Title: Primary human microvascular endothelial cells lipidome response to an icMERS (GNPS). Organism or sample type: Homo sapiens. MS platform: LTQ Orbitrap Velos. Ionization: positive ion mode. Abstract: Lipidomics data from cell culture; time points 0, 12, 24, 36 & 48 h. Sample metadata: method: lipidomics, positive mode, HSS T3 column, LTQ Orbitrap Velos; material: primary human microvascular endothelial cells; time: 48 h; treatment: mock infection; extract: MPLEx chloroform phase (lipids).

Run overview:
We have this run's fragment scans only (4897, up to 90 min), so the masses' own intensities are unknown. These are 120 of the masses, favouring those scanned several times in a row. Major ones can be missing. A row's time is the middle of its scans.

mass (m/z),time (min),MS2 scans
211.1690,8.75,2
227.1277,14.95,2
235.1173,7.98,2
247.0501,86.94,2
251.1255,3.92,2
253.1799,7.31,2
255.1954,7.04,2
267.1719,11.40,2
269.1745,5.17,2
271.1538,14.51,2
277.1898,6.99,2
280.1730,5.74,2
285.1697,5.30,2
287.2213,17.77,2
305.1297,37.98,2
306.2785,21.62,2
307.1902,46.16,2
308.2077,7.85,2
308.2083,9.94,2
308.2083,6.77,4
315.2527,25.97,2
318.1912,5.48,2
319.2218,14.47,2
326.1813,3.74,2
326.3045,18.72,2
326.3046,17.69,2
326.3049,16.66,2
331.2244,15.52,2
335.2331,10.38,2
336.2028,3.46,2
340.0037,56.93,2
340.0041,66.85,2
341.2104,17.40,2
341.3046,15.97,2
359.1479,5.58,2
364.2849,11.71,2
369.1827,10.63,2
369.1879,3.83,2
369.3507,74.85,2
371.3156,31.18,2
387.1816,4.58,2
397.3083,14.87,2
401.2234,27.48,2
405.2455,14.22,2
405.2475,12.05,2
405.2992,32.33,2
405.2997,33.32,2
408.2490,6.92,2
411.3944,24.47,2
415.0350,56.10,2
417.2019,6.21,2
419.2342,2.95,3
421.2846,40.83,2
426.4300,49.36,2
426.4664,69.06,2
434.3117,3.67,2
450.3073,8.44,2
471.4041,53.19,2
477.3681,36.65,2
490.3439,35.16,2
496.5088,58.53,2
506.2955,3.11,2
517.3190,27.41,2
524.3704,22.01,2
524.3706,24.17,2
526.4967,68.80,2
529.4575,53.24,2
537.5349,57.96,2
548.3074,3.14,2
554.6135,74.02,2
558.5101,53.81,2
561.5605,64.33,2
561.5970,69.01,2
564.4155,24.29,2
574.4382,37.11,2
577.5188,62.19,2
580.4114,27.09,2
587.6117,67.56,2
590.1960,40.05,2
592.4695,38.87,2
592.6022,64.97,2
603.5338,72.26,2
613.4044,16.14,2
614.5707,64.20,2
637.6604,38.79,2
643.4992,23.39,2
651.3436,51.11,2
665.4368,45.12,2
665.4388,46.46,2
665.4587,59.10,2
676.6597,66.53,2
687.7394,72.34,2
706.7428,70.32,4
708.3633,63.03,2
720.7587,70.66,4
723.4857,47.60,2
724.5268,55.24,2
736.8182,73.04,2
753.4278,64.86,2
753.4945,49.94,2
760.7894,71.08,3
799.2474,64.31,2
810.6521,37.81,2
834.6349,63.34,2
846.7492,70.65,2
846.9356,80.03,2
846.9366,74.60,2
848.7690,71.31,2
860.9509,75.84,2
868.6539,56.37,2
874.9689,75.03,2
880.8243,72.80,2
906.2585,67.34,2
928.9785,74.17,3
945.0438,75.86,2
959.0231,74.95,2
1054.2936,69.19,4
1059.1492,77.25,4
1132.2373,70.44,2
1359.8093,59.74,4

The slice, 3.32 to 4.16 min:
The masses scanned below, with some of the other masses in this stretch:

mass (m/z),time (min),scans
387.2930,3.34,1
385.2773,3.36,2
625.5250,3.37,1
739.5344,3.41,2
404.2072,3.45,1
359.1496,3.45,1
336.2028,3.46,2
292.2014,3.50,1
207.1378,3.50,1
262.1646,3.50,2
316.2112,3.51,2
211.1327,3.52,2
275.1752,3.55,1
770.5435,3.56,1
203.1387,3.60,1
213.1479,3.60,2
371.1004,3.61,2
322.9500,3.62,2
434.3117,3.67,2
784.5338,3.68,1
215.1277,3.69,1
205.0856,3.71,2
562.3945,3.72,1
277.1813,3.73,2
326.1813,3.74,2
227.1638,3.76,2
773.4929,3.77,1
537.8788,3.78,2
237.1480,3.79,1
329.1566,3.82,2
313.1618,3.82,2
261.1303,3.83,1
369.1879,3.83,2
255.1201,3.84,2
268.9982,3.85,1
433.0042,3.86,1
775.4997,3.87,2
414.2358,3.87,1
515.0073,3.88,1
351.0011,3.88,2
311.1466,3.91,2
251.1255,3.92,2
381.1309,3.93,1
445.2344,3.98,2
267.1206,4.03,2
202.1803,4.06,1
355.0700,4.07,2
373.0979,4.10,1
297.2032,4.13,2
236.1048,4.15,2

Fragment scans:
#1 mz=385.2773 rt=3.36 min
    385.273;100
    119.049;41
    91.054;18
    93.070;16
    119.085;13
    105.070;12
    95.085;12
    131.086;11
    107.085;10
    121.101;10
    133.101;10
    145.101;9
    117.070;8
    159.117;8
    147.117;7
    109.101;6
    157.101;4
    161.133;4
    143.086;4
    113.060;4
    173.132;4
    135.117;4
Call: Low-mass fragments fit 119.085 C9H11+, 105.070 C8H9+, 95.085 C7H11+, 93.070 C7H9+, 91.054 C7H7+. Often a marker: 91.054 (benzyl or tropylium); isomers are possible. Candidate ion formulas, none certain: C22H41O3S+, score 0.28. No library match.

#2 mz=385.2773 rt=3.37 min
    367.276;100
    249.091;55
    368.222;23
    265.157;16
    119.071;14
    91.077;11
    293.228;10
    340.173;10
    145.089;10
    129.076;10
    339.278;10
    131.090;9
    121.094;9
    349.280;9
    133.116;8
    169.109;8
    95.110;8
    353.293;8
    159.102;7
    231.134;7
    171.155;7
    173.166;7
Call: Low-mass fragments fit 173.166 C9H21N2O+, 159.102 C8H15O3+, 119.071 C5H11O3+. Formula: undetermined. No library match.

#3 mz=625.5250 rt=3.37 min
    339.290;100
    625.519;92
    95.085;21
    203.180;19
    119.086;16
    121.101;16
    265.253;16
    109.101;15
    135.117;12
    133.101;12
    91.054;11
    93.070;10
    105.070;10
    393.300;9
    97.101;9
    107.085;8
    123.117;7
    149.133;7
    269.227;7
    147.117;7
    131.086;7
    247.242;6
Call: Low-mass fragments fit 135.117 C10H15+, 121.101 C9H13+, 119.086 C9H11+, 109.101 C8H13+, 95.085 C7H11+. Formula: undetermined. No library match.

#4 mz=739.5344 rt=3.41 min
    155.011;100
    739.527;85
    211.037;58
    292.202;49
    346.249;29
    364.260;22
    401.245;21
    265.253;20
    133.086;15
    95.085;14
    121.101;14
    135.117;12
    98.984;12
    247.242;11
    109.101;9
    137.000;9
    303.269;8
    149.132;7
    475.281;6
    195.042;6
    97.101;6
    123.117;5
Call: Low-mass fragments fit 135.117 C10H15+, 133.086 C6H13O3+, 121.101 C9H13+, 109.101 C8H13+, 95.085 C7H11+. Formula: undetermined. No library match.

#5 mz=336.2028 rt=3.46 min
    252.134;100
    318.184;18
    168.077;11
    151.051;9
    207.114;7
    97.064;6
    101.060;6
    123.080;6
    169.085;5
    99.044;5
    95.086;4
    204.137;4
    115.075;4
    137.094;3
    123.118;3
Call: Tentative composition C15H30NO7+. The call may need more than this one scan.

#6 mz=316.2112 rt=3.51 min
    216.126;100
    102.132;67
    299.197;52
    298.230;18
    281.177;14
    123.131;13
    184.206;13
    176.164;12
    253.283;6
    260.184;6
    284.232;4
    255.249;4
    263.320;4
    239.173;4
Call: Ion formula C16H30NO5+; adduct and structure open. This scan alone may not settle the call. Much of the strong signal is not assigned to this ion.

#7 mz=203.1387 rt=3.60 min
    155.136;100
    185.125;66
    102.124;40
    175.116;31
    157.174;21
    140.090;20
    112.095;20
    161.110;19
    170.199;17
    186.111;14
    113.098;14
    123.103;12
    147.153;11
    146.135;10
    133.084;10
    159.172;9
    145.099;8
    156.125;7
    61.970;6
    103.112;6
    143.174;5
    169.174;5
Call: Mass differences fit NH3 to 186.111. Tentative composition C9H19N2O3+. Much of the strong signal is not assigned to this ion.

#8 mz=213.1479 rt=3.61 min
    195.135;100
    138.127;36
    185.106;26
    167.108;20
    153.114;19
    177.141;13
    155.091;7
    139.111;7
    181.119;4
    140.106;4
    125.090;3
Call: Tentative composition C12H21O3+.

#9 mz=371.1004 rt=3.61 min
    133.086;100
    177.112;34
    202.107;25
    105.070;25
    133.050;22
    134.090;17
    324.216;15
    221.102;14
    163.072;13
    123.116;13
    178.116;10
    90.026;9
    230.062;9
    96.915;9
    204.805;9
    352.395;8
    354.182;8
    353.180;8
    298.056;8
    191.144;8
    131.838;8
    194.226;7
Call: Low-mass fragments fit 123.116 C9H15+, 105.070 C8H9+. Formula: undetermined. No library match.

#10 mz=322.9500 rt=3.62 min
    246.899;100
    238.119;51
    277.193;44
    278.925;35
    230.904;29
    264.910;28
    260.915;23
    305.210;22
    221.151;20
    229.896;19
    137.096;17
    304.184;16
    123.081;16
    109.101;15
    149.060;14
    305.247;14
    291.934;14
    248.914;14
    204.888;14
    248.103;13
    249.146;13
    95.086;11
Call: Low-mass fragments fit 109.101 C8H13+, 95.086 C7H11+. Formula: undetermined. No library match.

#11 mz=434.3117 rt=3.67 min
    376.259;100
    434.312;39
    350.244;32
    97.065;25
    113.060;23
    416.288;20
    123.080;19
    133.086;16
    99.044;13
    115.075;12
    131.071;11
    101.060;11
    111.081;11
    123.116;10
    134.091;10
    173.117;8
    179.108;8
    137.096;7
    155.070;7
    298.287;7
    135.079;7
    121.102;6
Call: Low-mass fragments fit 137.096 C9H13O+, 131.071 C6H11O3+, 123.116 C9H15+, 111.081 C7H11O+. Formula: undetermined. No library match.

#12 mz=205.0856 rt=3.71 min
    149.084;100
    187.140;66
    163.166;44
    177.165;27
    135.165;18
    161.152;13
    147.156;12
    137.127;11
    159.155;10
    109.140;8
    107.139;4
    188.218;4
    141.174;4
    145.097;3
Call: Tentative composition C12H13O3+. This scan alone may not settle the call. Much of the strong signal is not assigned to this ion.

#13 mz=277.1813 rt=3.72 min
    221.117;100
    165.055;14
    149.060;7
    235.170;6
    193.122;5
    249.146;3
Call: Formula: undetermined. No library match. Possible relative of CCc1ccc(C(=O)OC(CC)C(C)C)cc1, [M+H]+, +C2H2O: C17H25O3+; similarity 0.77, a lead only.

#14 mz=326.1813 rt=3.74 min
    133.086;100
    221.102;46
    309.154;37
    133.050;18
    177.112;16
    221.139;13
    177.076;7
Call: Mass differences fit NH3 to 309.154. [M+NH4]+ of C13H24O8; a weak lead is 1,3,6,9,12,15,18-heptaoxacycloicosan-2-one, O=C1OCCOCCOCCOCCOCCOCCO1 or something close to it.
Structure candidates for C13H24O8 [M+NH4]+, most likely first:
- 1,3,6,9,12,15,18-heptaoxacycloicosan-2-one, O=C1OCCOCCOCCOCCOCCOCCO1, p=0.45
- 1,4,7,10,13,16-hexaoxacyclooctadecane-2-carboxylic acid, O=C(O)C1COCCOCCOCCOCCOCCO1, p=0.05
- other, p=0.50

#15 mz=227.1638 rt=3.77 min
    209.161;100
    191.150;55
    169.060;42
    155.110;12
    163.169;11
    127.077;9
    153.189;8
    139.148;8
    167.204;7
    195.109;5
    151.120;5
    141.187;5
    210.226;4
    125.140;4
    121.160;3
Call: Ion formula C13H23O3+; adduct and structure open. This scan alone may not settle the call. Much of the strong signal is not assigned to this ion.

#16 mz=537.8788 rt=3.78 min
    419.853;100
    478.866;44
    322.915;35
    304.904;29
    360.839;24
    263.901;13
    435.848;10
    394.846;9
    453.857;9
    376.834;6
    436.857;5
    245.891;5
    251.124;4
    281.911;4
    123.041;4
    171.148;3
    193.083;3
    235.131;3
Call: Likely inorganic or metal-containing ion.

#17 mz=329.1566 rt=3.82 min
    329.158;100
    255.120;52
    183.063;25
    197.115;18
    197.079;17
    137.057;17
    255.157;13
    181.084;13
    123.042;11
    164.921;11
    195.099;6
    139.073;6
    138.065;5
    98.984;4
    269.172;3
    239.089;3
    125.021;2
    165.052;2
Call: Mass differences fit C2H2O3 to 255.157, C5H8O4 to 197.115. Tentative composition C14H26NaO7+. This ion alone may not settle the call.

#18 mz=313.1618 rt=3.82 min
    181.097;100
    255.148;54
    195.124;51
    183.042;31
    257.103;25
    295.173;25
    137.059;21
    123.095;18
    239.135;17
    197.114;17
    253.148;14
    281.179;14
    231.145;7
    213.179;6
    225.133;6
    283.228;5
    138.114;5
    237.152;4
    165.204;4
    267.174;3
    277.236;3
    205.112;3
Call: Tentative composition C14H26NaO6+. This scan alone may not settle the call. Much of the strong signal is not assigned to this ion.

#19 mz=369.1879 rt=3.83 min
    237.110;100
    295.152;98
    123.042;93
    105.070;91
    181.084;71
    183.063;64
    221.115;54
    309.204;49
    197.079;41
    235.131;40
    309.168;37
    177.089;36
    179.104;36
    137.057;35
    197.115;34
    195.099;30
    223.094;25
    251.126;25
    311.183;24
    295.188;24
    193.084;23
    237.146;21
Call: Mass differences fit C2H4O2 to 309.168, C2H2O3 to 295.188, C5H8O4 to 237.146. Likely formula C17H30O7 ([M+Na]+, ion C17H30NaO7+). This scan alone may not settle the call.

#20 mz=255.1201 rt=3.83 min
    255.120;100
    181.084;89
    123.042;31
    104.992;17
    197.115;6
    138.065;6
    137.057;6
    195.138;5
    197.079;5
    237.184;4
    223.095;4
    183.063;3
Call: Tentative composition C11H20NaO5+.

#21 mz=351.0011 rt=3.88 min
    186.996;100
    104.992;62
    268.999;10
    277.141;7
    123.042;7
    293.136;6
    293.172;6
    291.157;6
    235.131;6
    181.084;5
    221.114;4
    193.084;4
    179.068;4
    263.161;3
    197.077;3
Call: Probably not a sample metabolite as such: salt cluster ion, C8H12O8Na5+.

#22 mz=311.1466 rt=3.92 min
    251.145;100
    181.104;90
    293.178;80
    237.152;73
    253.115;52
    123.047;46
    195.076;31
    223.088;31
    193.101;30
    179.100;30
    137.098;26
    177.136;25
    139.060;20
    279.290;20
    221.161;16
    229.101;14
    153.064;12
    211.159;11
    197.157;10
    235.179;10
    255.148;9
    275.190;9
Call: Tentative composition C14H24NaO6+. This scan alone may not settle the call. Much of the strong signal is not assigned to this ion.

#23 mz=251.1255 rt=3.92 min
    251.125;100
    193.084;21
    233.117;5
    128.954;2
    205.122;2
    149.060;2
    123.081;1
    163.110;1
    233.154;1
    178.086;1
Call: Likely formula C12H20O4 ([M+Na]+, ion C12H20NaO4+).

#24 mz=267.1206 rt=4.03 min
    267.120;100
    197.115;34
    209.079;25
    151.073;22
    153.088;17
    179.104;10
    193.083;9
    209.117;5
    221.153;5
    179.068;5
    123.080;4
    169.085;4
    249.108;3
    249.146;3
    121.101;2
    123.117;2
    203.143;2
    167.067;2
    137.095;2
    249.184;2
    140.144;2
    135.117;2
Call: Tentative composition C12H20NaO5+. The call may need more than this one scan.

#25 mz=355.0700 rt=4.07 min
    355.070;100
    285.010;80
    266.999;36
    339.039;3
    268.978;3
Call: Likely siloxane background ion.

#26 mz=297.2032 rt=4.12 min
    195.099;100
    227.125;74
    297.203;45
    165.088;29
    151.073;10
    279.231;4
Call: Candidate ion formulas, none certain: C15H30NaO4+, score 0.08. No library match.

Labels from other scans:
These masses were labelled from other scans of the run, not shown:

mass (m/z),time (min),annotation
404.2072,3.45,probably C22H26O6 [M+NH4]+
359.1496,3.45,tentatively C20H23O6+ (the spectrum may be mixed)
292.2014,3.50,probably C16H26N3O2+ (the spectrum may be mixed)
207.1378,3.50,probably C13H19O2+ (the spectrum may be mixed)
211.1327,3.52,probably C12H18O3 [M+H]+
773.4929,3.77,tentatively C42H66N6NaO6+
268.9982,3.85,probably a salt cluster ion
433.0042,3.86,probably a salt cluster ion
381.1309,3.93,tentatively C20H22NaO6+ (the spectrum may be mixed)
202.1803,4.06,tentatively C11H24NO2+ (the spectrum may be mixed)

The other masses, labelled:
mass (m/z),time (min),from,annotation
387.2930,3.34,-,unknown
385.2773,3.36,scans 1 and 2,unknown
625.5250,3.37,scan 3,unknown
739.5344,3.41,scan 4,unknown
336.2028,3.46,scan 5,tentatively C15H30NO7+
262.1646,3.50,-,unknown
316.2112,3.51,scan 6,probably C16H30NO5+ (the spectrum may be mixed)
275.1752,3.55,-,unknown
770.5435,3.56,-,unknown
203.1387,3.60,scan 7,tentatively C9H19N2O3+ (the spectrum may be mixed)
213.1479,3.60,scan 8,tentatively C12H21O3+
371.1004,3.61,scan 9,unknown
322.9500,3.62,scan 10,unknown
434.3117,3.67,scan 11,unknown
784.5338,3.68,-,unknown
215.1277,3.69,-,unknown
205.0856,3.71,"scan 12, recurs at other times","tentatively C12H13O3+ (the spectrum may be mixed) (perhaps background, or a peak's tail)"
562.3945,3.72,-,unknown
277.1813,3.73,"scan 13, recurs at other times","unknown (perhaps background, or a peak's tail)"
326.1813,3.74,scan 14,"tentatively 1,3,6,9,12,15,18-heptaoxacycloicosan-2-one or an isomer, C13H24O8 [M+NH4]+, usually a lab contaminant"
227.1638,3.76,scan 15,probably C13H23O3+ (the spectrum may be mixed)
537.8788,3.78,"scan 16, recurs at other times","probably an inorganic or metal-containing ion (perhaps background, or a peak's tail)"
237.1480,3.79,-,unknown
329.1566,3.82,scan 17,tentatively C14H26NaO7+
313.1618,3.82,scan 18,tentatively C14H26NaO6+ (the spectrum may be mixed)
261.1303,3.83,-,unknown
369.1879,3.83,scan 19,probably C17H30O7 [M+Na]+
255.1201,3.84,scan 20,tentatively C11H20NaO5+
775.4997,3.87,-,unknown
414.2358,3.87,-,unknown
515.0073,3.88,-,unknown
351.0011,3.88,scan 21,probably a salt cluster ion
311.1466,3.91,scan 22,tentatively C14H24NaO6+ (the spectrum may be mixed)
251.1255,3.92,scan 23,probably C12H20O4 [M+Na]+
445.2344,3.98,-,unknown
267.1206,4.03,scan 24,tentatively C12H20NaO5+
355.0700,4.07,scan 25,probably a siloxane background ion
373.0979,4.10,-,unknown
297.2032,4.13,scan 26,unknown
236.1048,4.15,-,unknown